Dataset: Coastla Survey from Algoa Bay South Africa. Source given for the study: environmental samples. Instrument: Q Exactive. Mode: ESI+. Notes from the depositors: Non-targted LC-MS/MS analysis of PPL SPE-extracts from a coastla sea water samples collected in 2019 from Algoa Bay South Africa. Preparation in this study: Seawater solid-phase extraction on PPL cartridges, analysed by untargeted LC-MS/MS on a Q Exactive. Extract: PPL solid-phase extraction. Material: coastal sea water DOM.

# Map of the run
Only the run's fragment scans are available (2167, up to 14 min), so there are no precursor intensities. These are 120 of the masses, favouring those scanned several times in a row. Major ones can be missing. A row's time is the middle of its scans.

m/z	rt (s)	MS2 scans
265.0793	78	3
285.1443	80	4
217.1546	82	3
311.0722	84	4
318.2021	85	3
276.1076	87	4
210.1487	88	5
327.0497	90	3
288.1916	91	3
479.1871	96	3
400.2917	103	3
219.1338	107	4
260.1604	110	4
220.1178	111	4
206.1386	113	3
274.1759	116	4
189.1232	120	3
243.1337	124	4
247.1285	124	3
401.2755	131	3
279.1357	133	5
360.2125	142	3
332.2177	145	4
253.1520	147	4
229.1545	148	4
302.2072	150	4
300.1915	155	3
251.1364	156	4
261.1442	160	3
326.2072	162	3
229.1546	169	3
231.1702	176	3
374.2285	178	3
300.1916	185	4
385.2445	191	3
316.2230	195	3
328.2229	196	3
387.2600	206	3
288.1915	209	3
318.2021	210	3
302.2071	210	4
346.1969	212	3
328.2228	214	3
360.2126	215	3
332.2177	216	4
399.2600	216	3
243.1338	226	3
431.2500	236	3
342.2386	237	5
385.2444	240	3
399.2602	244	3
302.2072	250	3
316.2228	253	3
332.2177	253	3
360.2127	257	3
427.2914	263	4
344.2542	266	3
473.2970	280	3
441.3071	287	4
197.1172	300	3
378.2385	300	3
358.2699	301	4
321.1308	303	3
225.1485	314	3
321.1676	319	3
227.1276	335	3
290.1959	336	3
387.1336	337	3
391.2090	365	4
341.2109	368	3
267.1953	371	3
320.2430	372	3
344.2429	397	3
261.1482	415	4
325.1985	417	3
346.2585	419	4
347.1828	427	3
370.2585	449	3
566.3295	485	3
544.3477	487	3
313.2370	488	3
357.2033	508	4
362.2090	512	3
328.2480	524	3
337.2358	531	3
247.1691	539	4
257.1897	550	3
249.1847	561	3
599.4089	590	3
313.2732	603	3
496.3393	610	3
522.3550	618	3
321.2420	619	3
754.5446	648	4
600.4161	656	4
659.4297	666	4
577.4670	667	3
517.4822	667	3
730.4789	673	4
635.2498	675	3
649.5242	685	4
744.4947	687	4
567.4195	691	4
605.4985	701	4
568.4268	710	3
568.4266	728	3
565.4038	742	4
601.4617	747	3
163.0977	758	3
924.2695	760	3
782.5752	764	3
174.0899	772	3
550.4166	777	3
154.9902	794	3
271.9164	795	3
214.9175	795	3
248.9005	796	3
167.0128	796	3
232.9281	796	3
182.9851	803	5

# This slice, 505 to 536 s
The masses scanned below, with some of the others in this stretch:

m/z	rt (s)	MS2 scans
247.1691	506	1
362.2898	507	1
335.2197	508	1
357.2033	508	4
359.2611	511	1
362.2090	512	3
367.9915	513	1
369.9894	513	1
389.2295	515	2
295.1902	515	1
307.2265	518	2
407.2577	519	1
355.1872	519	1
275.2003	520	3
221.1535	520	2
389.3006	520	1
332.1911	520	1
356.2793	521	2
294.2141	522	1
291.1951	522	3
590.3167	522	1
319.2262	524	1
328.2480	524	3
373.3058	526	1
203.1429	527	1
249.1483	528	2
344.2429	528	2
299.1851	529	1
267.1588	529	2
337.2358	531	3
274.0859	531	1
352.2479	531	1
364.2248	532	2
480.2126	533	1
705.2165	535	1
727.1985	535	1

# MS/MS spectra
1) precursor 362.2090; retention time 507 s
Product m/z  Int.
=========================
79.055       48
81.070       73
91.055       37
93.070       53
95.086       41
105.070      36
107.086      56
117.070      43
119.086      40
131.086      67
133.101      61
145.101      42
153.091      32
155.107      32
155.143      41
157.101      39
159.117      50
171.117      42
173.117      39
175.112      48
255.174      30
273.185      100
Ranked ion formulas (unconfirmed): C17H33NO5P+, score 0.41. By mass alone: 173.117 C9H17O3+, 171.117 C13H15+, 159.117 C12H15+, 157.101 C12H13+, 155.143 C10H19O+, 155.107 C9H15O2+, 145.101 C11H13+, 133.101 C10H13+, 131.086 C10H11+, 119.086 C9H11+, 117.070 C9H9+, 107.086 C8H11+, 105.070 C8H9+, 95.086 C7H11+, 93.070 C7H9+, 91.055 C7H7+, 81.070 C6H9+, 79.055 C6H7+. Commonly read as 91.055 (benzyl or tropylium), though other structures fit.

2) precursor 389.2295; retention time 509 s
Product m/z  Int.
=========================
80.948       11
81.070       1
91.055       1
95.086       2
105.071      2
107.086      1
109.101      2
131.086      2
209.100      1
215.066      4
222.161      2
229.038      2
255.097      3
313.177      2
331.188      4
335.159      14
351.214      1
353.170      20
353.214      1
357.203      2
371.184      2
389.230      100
Best ion formula, uncertain: C21H34NaO5+.

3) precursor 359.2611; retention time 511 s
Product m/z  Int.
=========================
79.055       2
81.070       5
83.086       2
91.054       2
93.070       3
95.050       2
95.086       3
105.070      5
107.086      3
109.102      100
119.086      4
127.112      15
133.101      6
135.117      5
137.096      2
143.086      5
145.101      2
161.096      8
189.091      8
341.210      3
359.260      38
Ranked ion formulas (unconfirmed): C20H39O3S+, score 0.53. If C20H39O3S+: fragments: 161.096 C11H13O+, 143.086 C11H11+, 135.117 C10H15+, 133.101 C10H13+, 127.112 C8H15O+, 119.086 C9H11+, 109.102 C8H13+, 105.070 C8H9+, 81.070 C6H9+.

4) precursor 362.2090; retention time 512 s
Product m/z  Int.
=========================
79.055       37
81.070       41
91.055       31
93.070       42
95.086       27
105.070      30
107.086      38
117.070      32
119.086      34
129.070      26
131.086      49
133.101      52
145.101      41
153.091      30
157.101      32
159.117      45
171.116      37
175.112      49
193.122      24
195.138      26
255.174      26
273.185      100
Ranked ion formulas (unconfirmed): C17H33NO5P+, score 0.47. By mass alone: 159.117 C12H15+, 157.101 C12H13+, 145.101 C11H13+, 133.101 C10H13+, 131.086 C10H11+, 129.070 C10H9+, 119.086 C9H11+, 117.070 C9H9+, 107.086 C8H11+, 105.070 C8H9+, 95.086 C7H11+, 93.070 C7H9+, 91.055 C7H7+, 81.070 C6H9+, 79.055 C6H7+. Commonly read as 91.055 (benzyl or tropylium), though other structures fit.

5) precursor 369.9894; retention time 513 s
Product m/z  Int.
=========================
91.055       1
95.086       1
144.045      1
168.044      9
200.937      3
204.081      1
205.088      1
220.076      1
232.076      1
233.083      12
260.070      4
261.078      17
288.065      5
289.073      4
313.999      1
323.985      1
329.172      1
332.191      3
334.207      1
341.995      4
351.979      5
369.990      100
Best ion formula, uncertain: C18H11BrNO3+. The selected precursor is its M+2 isotope peak. Estimated probability 0.50.

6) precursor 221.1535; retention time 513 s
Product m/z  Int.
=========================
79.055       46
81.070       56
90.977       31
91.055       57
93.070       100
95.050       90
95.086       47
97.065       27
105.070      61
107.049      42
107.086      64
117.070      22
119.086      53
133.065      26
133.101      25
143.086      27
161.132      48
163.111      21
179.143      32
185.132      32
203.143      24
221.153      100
The ion is C14H21O2+. Estimated probability 1.00.
Peak formulas, by exact mass:
- 221.153 = precursor
- 203.143 = C14H19O+ (H2O lost)
- 185.132 = C14H17+ (2 H2O lost)
- 179.143 = C12H19O+ (C2H2O lost)
- 163.111 = C11H15O+ (C3H6O lost)
- 161.132 = C12H17+ (C2H4O2 lost)
- 143.086 = C11H11+
- 133.101 = C10H13+ (C4H8O2 lost)
- 133.065 = C9H9O+ (C5H12O lost)
- 119.086 = C9H11+ (C5H10O2 lost)
- 117.070 = C9H9+ (C5H12O2 lost)
- 107.086 = C8H11+ (C6H10O2 lost)
- 107.049 = C7H7O+ (C7H14O lost)
- 105.070 = C8H9+ (C6H12O2 lost)
- 97.065 = C6H9O+ (C8H12O lost)
- 95.086 = C7H11+ (C7H10O2 lost)
- 95.050 = C6H7O+ (C8H14O lost)
- 93.070 = C7H9+ (C7H12O2 lost)
- 91.055 = C7H7+ (C7H14O2 lost)
- 81.070 = C6H9+ (C8H12O2 lost)
- 79.055 = C6H7+ (C8H14O2 lost)

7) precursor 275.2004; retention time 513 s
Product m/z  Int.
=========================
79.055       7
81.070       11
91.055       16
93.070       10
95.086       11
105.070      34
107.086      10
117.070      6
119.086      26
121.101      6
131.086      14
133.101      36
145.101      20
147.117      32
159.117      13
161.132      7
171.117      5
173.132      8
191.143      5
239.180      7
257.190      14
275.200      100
The ion is C18H27O2+. Estimated probability 1.00.
Peak formulas, by exact mass:
- 275.200 = precursor
- 257.190 = C18H25O+ (H2O lost)
- 239.180 = C18H23+ (2 H2O lost)
- 191.143 = C13H19O+ (C5H8O lost)
- 173.132 = C13H17+ (C5H10O2 lost)
- 171.117 = C13H15+ (C5H12O2 lost)
- 161.132 = C12H17+ (C6H10O2 lost)
- 159.117 = C12H15+ (C6H12O2 lost)
- 147.117 = C11H15+ (C7H12O2 lost)
- 145.101 = C11H13+ (C7H14O2 lost)
- 133.101 = C10H13+ (C8H14O2 lost)
- 131.086 = C10H11+ (C8H16O2 lost)
- 119.086 = C9H11+ (C9H16O2 lost)
- 117.070 = C9H9+ (C9H18O2 lost)
- 107.086 = C8H11+ (C10H16O2 lost)
- 105.070 = C8H9+ (C10H18O2 lost)
- 95.086 = C7H11+ (C11H16O2 lost)
- 93.070 = C7H9+ (C11H18O2 lost)
- 91.055 = C7H7+ (C11H20O2 lost)
- 81.070 = C6H9+ (C12H18O2 lost)
- 79.055 = C6H7+ (C12H20O2 lost)

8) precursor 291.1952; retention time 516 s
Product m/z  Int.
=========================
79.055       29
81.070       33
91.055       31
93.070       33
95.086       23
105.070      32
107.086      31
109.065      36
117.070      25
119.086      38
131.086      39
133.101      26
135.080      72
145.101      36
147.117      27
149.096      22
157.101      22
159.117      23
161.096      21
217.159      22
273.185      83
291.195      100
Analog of 8-[3-oxo-2-[(E)-pent-2-enyl]cyclopenten-1-yl]octanoic acid (CCC=CCC1=C(CCCCCCCC(=O)O)CCC1=O); mass difference -2.0157, -H2. 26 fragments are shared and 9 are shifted. Ion C18H27O3+, neutral C18H26O3. Likely change: two fewer hydrogens (one more ring or double bond). The formula is firmer than the structure.
Peak formulas, by exact mass:
- 291.195 = precursor
- 273.185 = C18H25O2+ (H2O lost)
- 161.096 = C11H13O+ (C7H14O2 lost)
- 159.117 = C12H15+ (C6H12O3 lost)
- 157.101 = C12H13+ (C6H14O3 lost)
- 149.096 = C10H13O+ (C8H14O2 lost)
- 147.117 = C11H15+ (C7H12O3 lost)
- 145.101 = C11H13+ (C7H14O3 lost)
- 135.080 = C9H11O+ (C9H16O2 lost)
- 133.101 = C10H13+ (C8H14O3 lost)
- 131.086 = C10H11+ (C8H16O3 lost)
- 119.086 = C9H11+ (C9H16O3 lost)
- 117.070 = C9H9+ (C9H18O3 lost)
- 109.065 = C7H9O+ (C11H18O2 lost)
- 107.086 = C8H11+ (C10H16O3 lost)
- 105.070 = C8H9+ (C10H18O3 lost)
- 95.086 = C7H11+ (C11H16O3 lost)
- 93.070 = C7H9+ (C11H18O3 lost)
- 91.055 = C7H7+
- 81.070 = C6H9+
- 79.055 = C6H7+

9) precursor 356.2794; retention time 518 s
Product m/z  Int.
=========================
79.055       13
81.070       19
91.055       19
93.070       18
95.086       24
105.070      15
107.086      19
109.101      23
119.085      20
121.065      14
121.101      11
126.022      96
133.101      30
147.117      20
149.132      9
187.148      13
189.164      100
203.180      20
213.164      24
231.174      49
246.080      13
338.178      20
Best ion formula, uncertain: C20H38NO4+. Estimated probability 0.62.
Peak formulas, by exact mass:
- 189.164 = C14H21+
- 187.148 = C14H19+
- 149.132 = C11H17+
- 147.117 = C11H15+
- 133.101 = C10H13+
- 121.065 = C8H9O+
- 119.085 = C9H11+
- 109.101 = C8H13+
- 107.086 = C8H11+
- 105.070 = C8H9+
- 95.086 = C7H11+
- 93.070 = C7H9+
- 91.055 = C7H7+
- 81.070 = C6H9+
- 79.055 = C6H7+

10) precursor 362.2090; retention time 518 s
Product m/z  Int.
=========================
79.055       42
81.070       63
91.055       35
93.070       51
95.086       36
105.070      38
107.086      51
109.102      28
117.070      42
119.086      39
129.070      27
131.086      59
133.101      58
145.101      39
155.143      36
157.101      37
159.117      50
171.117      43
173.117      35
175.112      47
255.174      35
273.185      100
By mass alone: 173.117 C9H17O3+, 171.117 C13H15+, 159.117 C12H15+, 157.101 C12H13+, 155.143 C10H19O+, 145.101 C11H13+, 133.101 C10H13+, 131.086 C10H11+, 129.070 C10H9+, 119.086 C9H11+, 117.070 C9H9+, 109.102 C8H13+, 107.086 C8H11+, 105.070 C8H9+, 95.086 C7H11+, 93.070 C7H9+, 91.055 C7H7+, 81.070 C6H9+, 79.055 C6H7+. Commonly read as 91.055 (benzyl or tropylium), though other structures fit.

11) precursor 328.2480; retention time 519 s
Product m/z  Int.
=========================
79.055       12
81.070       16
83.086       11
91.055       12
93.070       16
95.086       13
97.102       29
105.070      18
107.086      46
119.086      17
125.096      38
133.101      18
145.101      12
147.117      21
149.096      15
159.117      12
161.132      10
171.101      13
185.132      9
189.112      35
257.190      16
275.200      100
The ion is C18H34NO4+. Estimated probability 1.00.
Peak formulas, by exact mass:
- 275.200 = C18H27O2+ (2 H2O + NH3 lost)
- 257.190 = C18H25O+
- 189.112 = C9H17O4+ (C9H17N lost)
- 171.101 = C9H15O3+ (C9H19NO lost)
- 161.132 = C12H17+
- 159.117 = C12H15+
- 149.096 = C10H13O+
- 147.117 = C11H15+
- 145.101 = C11H13+
- 133.101 = C10H13+
- 125.096 = C8H13O+
- 119.086 = C9H11+
- 107.086 = C8H11+
- 105.070 = C8H9+
- 97.102 = C7H13+
- 95.086 = C7H11+
- 93.070 = C7H9+
- 91.055 = C7H7+
- 83.086 = C6H11+
- 81.070 = C6H9+
- 79.055 = C6H7+

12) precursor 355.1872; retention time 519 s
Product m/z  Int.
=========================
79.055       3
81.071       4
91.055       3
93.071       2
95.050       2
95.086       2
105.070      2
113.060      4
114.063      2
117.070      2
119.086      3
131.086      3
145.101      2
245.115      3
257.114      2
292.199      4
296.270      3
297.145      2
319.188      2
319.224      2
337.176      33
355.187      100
Likely formula C20H28O4 ([M+Na]+, ion C20H28NaO4+).

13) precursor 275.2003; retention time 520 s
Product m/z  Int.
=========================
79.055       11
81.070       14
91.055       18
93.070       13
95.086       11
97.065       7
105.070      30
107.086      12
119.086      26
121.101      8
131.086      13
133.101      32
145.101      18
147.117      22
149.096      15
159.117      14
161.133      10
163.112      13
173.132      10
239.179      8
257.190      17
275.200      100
The ion is C18H27O2+. Estimated probability 1.00.
Peak formulas, by exact mass:
- 275.200 = precursor
- 257.190 = C18H25O+ (H2O lost)
- 239.179 = C18H23+ (2 H2O lost)
- 173.132 = C13H17+ (C5H10O2 lost)
- 163.112 = C11H15O+ (C7H12O lost)
- 161.133 = C12H17+ (C6H10O2 lost)
- 159.117 = C12H15+ (C6H12O2 lost)
- 149.096 = C10H13O+ (C8H14O lost)
- 147.117 = C11H15+ (C7H12O2 lost)
- 145.101 = C11H13+ (C7H14O2 lost)
- 133.101 = C10H13+ (C8H14O2 lost)
- 131.086 = C10H11+ (C8H16O2 lost)
- 119.086 = C9H11+ (C9H16O2 lost)
- 107.086 = C8H11+ (C10H16O2 lost)
- 105.070 = C8H9+ (C10H18O2 lost)
- 97.065 = C6H9O+ (C12H18O lost)
- 95.086 = C7H11+ (C11H16O2 lost)
- 93.070 = C7H9+ (C11H18O2 lost)
- 91.055 = C7H7+ (C11H20O2 lost)
- 81.070 = C6H9+ (C12H18O2 lost)
- 79.055 = C6H7+ (C12H20O2 lost)

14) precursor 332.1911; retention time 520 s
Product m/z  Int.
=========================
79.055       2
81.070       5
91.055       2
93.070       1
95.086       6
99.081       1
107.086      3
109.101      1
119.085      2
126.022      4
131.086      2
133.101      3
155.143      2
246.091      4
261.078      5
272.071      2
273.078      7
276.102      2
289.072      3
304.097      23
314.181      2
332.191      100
By mass alone: 131.086 C10H11+, 119.085 C9H11+, 109.101 C8H13+, 107.086 C8H11+, 99.081 C6H11O+, 95.086 C7H11+, 93.070 C7H9+, 91.055 C7H7+, 81.070 C6H9+, 79.055 C6H7+.

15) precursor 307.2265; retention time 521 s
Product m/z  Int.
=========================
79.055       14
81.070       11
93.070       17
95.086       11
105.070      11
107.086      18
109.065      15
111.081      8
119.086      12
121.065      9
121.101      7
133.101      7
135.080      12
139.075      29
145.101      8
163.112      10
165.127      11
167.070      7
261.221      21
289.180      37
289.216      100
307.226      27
The ion is C19H31O3+. Estimated probability 1.00.
Peak formulas, by exact mass:
- 307.226 = precursor
- 289.216 = C19H29O2+ (H2O lost)
- 261.221 = C18H29O+ (CH2O2 lost)
- 167.070 = C9H11O3+ (C10H20 lost)
- 165.127 = C11H17O+ (C8H14O2 lost)
- 163.112 = C11H15O+ (C8H16O2 lost)
- 145.101 = C11H13+ (C8H18O3 lost)
- 139.075 = C8H11O2+ (C11H20O lost)
- 135.080 = C9H11O+ (C10H20O2 lost)
- 133.101 = C10H13+ (C9H18O3 lost)
- 121.065 = C8H9O+ (C11H22O2 lost)
- 119.086 = C9H11+ (C10H20O3 lost)
- 111.081 = C7H11O+ (C12H20O2 lost)
- 109.065 = C7H9O+ (C12H22O2 lost)
- 107.086 = C8H11+
- 105.070 = C8H9+
- 95.086 = C7H11+
- 93.070 = C7H9+
- 81.070 = C6H9+
- 79.055 = C6H7+

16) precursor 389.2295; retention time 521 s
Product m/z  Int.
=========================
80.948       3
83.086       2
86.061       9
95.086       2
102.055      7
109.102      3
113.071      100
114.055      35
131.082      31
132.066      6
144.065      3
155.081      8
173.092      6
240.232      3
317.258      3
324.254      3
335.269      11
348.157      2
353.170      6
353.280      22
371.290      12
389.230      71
Best ion formula, uncertain: C21H34NaO5+. Another ion of the same compound would help confirm this. Much of the strong signal is not assigned to this ion.

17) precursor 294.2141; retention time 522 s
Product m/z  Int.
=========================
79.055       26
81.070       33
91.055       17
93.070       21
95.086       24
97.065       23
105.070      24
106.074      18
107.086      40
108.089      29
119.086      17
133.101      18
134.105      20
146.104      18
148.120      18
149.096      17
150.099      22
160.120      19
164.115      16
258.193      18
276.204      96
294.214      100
The ion is C18H29O3+. The selected precursor is its M+1 isotope peak.

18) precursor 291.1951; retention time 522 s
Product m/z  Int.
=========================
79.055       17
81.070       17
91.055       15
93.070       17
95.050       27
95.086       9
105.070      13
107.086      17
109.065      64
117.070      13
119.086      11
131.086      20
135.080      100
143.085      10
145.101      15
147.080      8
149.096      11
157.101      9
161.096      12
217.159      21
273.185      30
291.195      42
Level 3: related to the [M+H]+ ion of nandrolone, CC12CCC3C4=C(CCC3C1CCC2O)CC(=O)CC4, with +O (+15.9949 Da). (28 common, 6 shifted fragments) That gives C18H26O3 ([M+H]+). The scaffold is a hypothesis.
Peak formulas, by exact mass:
- 291.195 = precursor
- 273.185 = C18H25O2+ (H2O lost)
- 161.096 = C11H13O+ (C7H14O2 lost)
- 157.101 = C12H13+ (C6H14O3 lost)
- 149.096 = C10H13O+ (C8H14O2 lost)
- 147.080 = C10H11O+ (C8H16O2 lost)
- 145.101 = C11H13+ (C7H14O3 lost)
- 143.085 = C11H11+ (C7H16O3 lost)
- 135.080 = C9H11O+ (C9H16O2 lost)
- 131.086 = C10H11+ (C8H16O3 lost)
- 119.086 = C9H11+ (C9H16O3 lost)
- 117.070 = C9H9+ (C9H18O3 lost)
- 109.065 = C7H9O+ (C11H18O2 lost)
- 107.086 = C8H11+ (C10H16O3 lost)
- 105.070 = C8H9+ (C10H18O3 lost)
- 95.086 = C7H11+ (C11H16O3 lost)
- 95.050 = C6H7O+ (C12H20O2 lost)
- 93.070 = C7H9+ (C11H18O3 lost)
- 91.055 = C7H7+
- 81.070 = C6H9+
- 79.055 = C6H7+

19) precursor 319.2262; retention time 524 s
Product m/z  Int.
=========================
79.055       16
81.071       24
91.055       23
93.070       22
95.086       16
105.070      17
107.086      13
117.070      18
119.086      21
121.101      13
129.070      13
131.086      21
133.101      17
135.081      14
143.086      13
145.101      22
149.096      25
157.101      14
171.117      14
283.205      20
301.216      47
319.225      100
Neutral losses: H2O to 301.216, 2 H2O to 283.205. By mass alone: 171.117 C13H15+, 157.101 C12H13+, 149.096 C10H13O+, 145.101 C11H13+, 143.086 C11H11+, 135.081 C9H11O+, 133.101 C10H13+, 131.086 C10H11+, 129.070 C10H9+, 119.086 C9H11+, 117.070 C9H9+, 107.086 C8H11+, 105.070 C8H9+, 95.086 C7H11+, 93.070 C7H9+, 91.055 C7H7+, 79.055 C6H7+. Commonly read as 91.055 (benzyl or tropylium), though other structures fit.

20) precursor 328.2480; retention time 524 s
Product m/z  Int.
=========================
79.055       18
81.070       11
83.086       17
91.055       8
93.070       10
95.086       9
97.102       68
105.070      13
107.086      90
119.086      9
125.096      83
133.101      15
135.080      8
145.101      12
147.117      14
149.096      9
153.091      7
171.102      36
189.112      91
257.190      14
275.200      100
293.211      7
The ion is C18H34NO4+. Estimated probability 1.00.
Peak formulas, by exact mass:
- 293.211 = C18H29O3+ (H2O + NH3 lost)
- 275.200 = C18H27O2+ (2 H2O + NH3 lost)
- 257.190 = C18H25O+
- 189.112 = C9H17O4+ (C9H17N lost)
- 171.102 = C9H15O3+ (C9H19NO lost)
- 153.091 = C9H13O2+ (C9H21NO2 lost)
- 149.096 = C10H13O+
- 147.117 = C11H15+
- 145.101 = C11H13+
- 135.080 = C9H11O+
- 133.101 = C10H13+
- 125.096 = C8H13O+
- 119.086 = C9H11+
- 107.086 = C8H11+
- 105.070 = C8H9+
- 97.102 = C7H13+
- 95.086 = C7H11+
- 93.070 = C7H9+
- 91.055 = C7H7+
- 83.086 = C6H11+
- 81.070 = C6H9+
- 79.055 = C6H7+

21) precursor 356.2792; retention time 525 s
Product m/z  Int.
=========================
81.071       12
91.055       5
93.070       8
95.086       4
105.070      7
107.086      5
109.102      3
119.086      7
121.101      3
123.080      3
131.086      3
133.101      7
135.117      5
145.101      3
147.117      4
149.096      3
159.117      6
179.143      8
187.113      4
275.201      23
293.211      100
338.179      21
Likely formula C20H34O4 ([M+NH4]+, ion C20H38NO4+). Estimated probability 0.81.
Peak formulas, by exact mass:
- 293.211 = C18H29O3+
- 275.201 = C18H27O2+
- 179.143 = C12H19O+ (C8H19NO3 lost)
- 159.117 = C12H15+
- 147.117 = C11H15+
- 135.117 = C10H15+
- 133.101 = C10H13+
- 119.086 = C9H11+
- 107.086 = C8H11+
- 105.070 = C8H9+
- 95.086 = C7H11+
- 93.070 = C7H9+
- 91.055 = C7H7+
- 81.071 = C6H9+

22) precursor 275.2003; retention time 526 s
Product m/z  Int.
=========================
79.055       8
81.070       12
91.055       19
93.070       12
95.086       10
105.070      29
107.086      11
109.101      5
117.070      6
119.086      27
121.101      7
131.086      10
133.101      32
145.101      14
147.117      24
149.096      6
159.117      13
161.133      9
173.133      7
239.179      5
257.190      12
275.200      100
The ion is C18H27O2+. Estimated probability 1.00.
Peak formulas, by exact mass:
- 275.200 = precursor
- 257.190 = C18H25O+ (H2O lost)
- 239.179 = C18H23+ (2 H2O lost)
- 173.133 = C13H17+ (C5H10O2 lost)
- 161.133 = C12H17+ (C6H10O2 lost)
- 159.117 = C12H15+ (C6H12O2 lost)
- 149.096 = C10H13O+ (C8H14O lost)
- 147.117 = C11H15+ (C7H12O2 lost)
- 145.101 = C11H13+ (C7H14O2 lost)
- 133.101 = C10H13+ (C8H14O2 lost)
- 131.086 = C10H11+ (C8H16O2 lost)
- 119.086 = C9H11+ (C9H16O2 lost)
- 117.070 = C9H9+ (C9H18O2 lost)
- 109.101 = C8H13+ (C10H14O2 lost)
- 107.086 = C8H11+ (C10H16O2 lost)
- 105.070 = C8H9+ (C10H18O2 lost)
- 95.086 = C7H11+ (C11H16O2 lost)
- 93.070 = C7H9+ (C11H18O2 lost)
- 91.055 = C7H7+ (C11H20O2 lost)
- 81.070 = C6H9+ (C12H18O2 lost)
- 79.055 = C6H7+ (C12H20O2 lost)

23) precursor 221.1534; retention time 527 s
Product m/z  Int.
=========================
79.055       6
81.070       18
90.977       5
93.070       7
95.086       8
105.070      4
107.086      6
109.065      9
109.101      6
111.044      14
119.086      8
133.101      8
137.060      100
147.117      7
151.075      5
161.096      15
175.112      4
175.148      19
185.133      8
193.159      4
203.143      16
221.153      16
The ion is C14H21O2+. Estimated probability 1.00.
Peak formulas, by exact mass:
- 221.153 = precursor
- 203.143 = C14H19O+ (H2O lost)
- 193.159 = C13H21O+ (CO lost)
- 185.133 = C14H17+ (2 H2O lost)
- 175.148 = C13H19+ (CH2O2 lost)
- 175.112 = C12H15O+ (C2H6O lost)
- 161.096 = C11H13O+ (C3H8O lost)
- 151.075 = C9H11O2+ (C5H10 lost)
- 147.117 = C11H15+ (C3H6O2 lost)
- 137.060 = C8H9O2+ (C6H12 lost)
- 133.101 = C10H13+ (C4H8O2 lost)
- 119.086 = C9H11+ (C5H10O2 lost)
- 111.044 = C6H7O2+ (C8H14 lost)
- 109.101 = C8H13+ (C6H8O2 lost)
- 109.065 = C7H9O+ (C7H12O lost)
- 107.086 = C8H11+ (C6H10O2 lost)
- 105.070 = C8H9+ (C6H12O2 lost)
- 95.086 = C7H11+ (C7H10O2 lost)
- 93.070 = C7H9+ (C7H12O2 lost)
- 81.070 = C6H9+ (C8H12O2 lost)
- 79.055 = C6H7+ (C8H14O2 lost)

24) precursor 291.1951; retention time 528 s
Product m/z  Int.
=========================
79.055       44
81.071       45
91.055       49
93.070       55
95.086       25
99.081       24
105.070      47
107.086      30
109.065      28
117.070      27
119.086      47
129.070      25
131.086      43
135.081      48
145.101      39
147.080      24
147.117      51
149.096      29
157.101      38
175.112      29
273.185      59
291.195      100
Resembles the [M+H]+ spectrum of 8-[3-oxo-2-[(E)-pent-2-enyl]cyclopenten-1-yl]octanoic acid (CCC=CCC1=C(CCCCCCCC(=O)O)CCC1=O, m/z 293.2111); the precursor differs by -H2. 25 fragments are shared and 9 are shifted. Likely C18H26O3, observed as [M+H]+. Probably two fewer hydrogens (one more ring or double bond); the site is not known. The link is tentative.
Peak formulas, by exact mass:
- 291.195 = precursor
- 273.185 = C18H25O2+ (H2O lost)
- 175.112 = C12H15O+ (C6H12O2 lost)
- 157.101 = C12H13+ (C6H14O3 lost)
- 149.096 = C10H13O+ (C8H14O2 lost)
- 147.117 = C11H15+ (C7H12O3 lost)
- 147.080 = C10H11O+ (C8H16O2 lost)
- 145.101 = C11H13+ (C7H14O3 lost)
- 135.081 = C9H11O+ (C9H16O2 lost)
- 131.086 = C10H11+ (C8H16O3 lost)
- 129.070 = C10H9+ (C8H18O3 lost)
- 119.086 = C9H11+ (C9H16O3 lost)
- 117.070 = C9H9+ (C9H18O3 lost)
- 109.065 = C7H9O+ (C11H18O2 lost)
- 107.086 = C8H11+ (C10H16O3 lost)
- 105.070 = C8H9+ (C10H18O3 lost)
- 95.086 = C7H11+ (C11H16O3 lost)
- 93.070 = C7H9+ (C11H18O3 lost)
- 91.055 = C7H7+
- 81.071 = C6H9+
- 79.055 = C6H7+

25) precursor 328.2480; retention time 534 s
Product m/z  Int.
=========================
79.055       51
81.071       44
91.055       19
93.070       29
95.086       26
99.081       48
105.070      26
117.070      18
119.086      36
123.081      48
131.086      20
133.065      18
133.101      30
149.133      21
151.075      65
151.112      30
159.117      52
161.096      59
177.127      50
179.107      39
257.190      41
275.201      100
Likely formula C18H30O4 ([M+NH4]+, ion C18H34NO4+). Estimated probability 0.90.
Peak formulas, by exact mass:
- 275.201 = C18H27O2+ (2 H2O + NH3 lost)
- 257.190 = C18H25O+
- 179.107 = C11H15O2+
- 177.127 = C12H17O+
- 161.096 = C11H13O+
- 159.117 = C12H15+
- 151.112 = C10H15O+ (C8H19NO3 lost)
- 151.075 = C9H11O2+
- 149.133 = C11H17+ (C7H17NO4 lost)
- 133.101 = C10H13+
- 133.065 = C9H9O+
- 131.086 = C10H11+
- 123.081 = C8H11O+
- 119.086 = C9H11+
- 117.070 = C9H9+
- 105.070 = C8H9+
- 99.081 = C6H11O+
- 95.086 = C7H11+
- 93.070 = C7H9+
- 91.055 = C7H7+
- 81.071 = C6H9+
- 79.055 = C6H7+

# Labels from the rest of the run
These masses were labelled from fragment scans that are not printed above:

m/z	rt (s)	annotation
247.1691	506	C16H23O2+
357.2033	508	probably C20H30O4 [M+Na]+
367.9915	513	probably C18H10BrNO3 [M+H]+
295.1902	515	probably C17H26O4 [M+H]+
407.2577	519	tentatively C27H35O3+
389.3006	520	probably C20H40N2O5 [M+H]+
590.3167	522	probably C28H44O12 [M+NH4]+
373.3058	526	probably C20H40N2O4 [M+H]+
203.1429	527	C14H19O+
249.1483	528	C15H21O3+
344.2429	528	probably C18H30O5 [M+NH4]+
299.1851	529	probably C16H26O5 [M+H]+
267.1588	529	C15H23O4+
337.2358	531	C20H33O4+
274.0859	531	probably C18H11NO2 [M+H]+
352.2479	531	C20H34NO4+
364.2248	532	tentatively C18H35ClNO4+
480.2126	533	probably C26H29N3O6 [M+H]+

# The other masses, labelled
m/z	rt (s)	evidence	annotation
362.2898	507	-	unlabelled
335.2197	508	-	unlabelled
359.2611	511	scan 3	unlabelled
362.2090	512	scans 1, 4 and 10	unlabelled
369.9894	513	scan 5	perhaps an isotope peak of C18H11BrNO3+
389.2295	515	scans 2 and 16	tentatively C21H34NaO5+
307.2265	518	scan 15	C19H31O3+
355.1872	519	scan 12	probably C20H28O4 [M+Na]+
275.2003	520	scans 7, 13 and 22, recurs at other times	C18H27O2+ (perhaps background, or a peak's tail)
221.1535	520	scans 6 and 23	C14H21O2+
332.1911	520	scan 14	unlabelled
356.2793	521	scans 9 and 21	probably C20H34O4 [M+NH4]+
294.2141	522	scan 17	perhaps an isotope peak of C18H29O3+
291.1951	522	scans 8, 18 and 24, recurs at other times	probably C18H26O3 [M+H]+ (perhaps background, or a peak's tail)
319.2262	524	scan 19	unlabelled
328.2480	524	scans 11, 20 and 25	probably C18H30O4 [M+NH4]+
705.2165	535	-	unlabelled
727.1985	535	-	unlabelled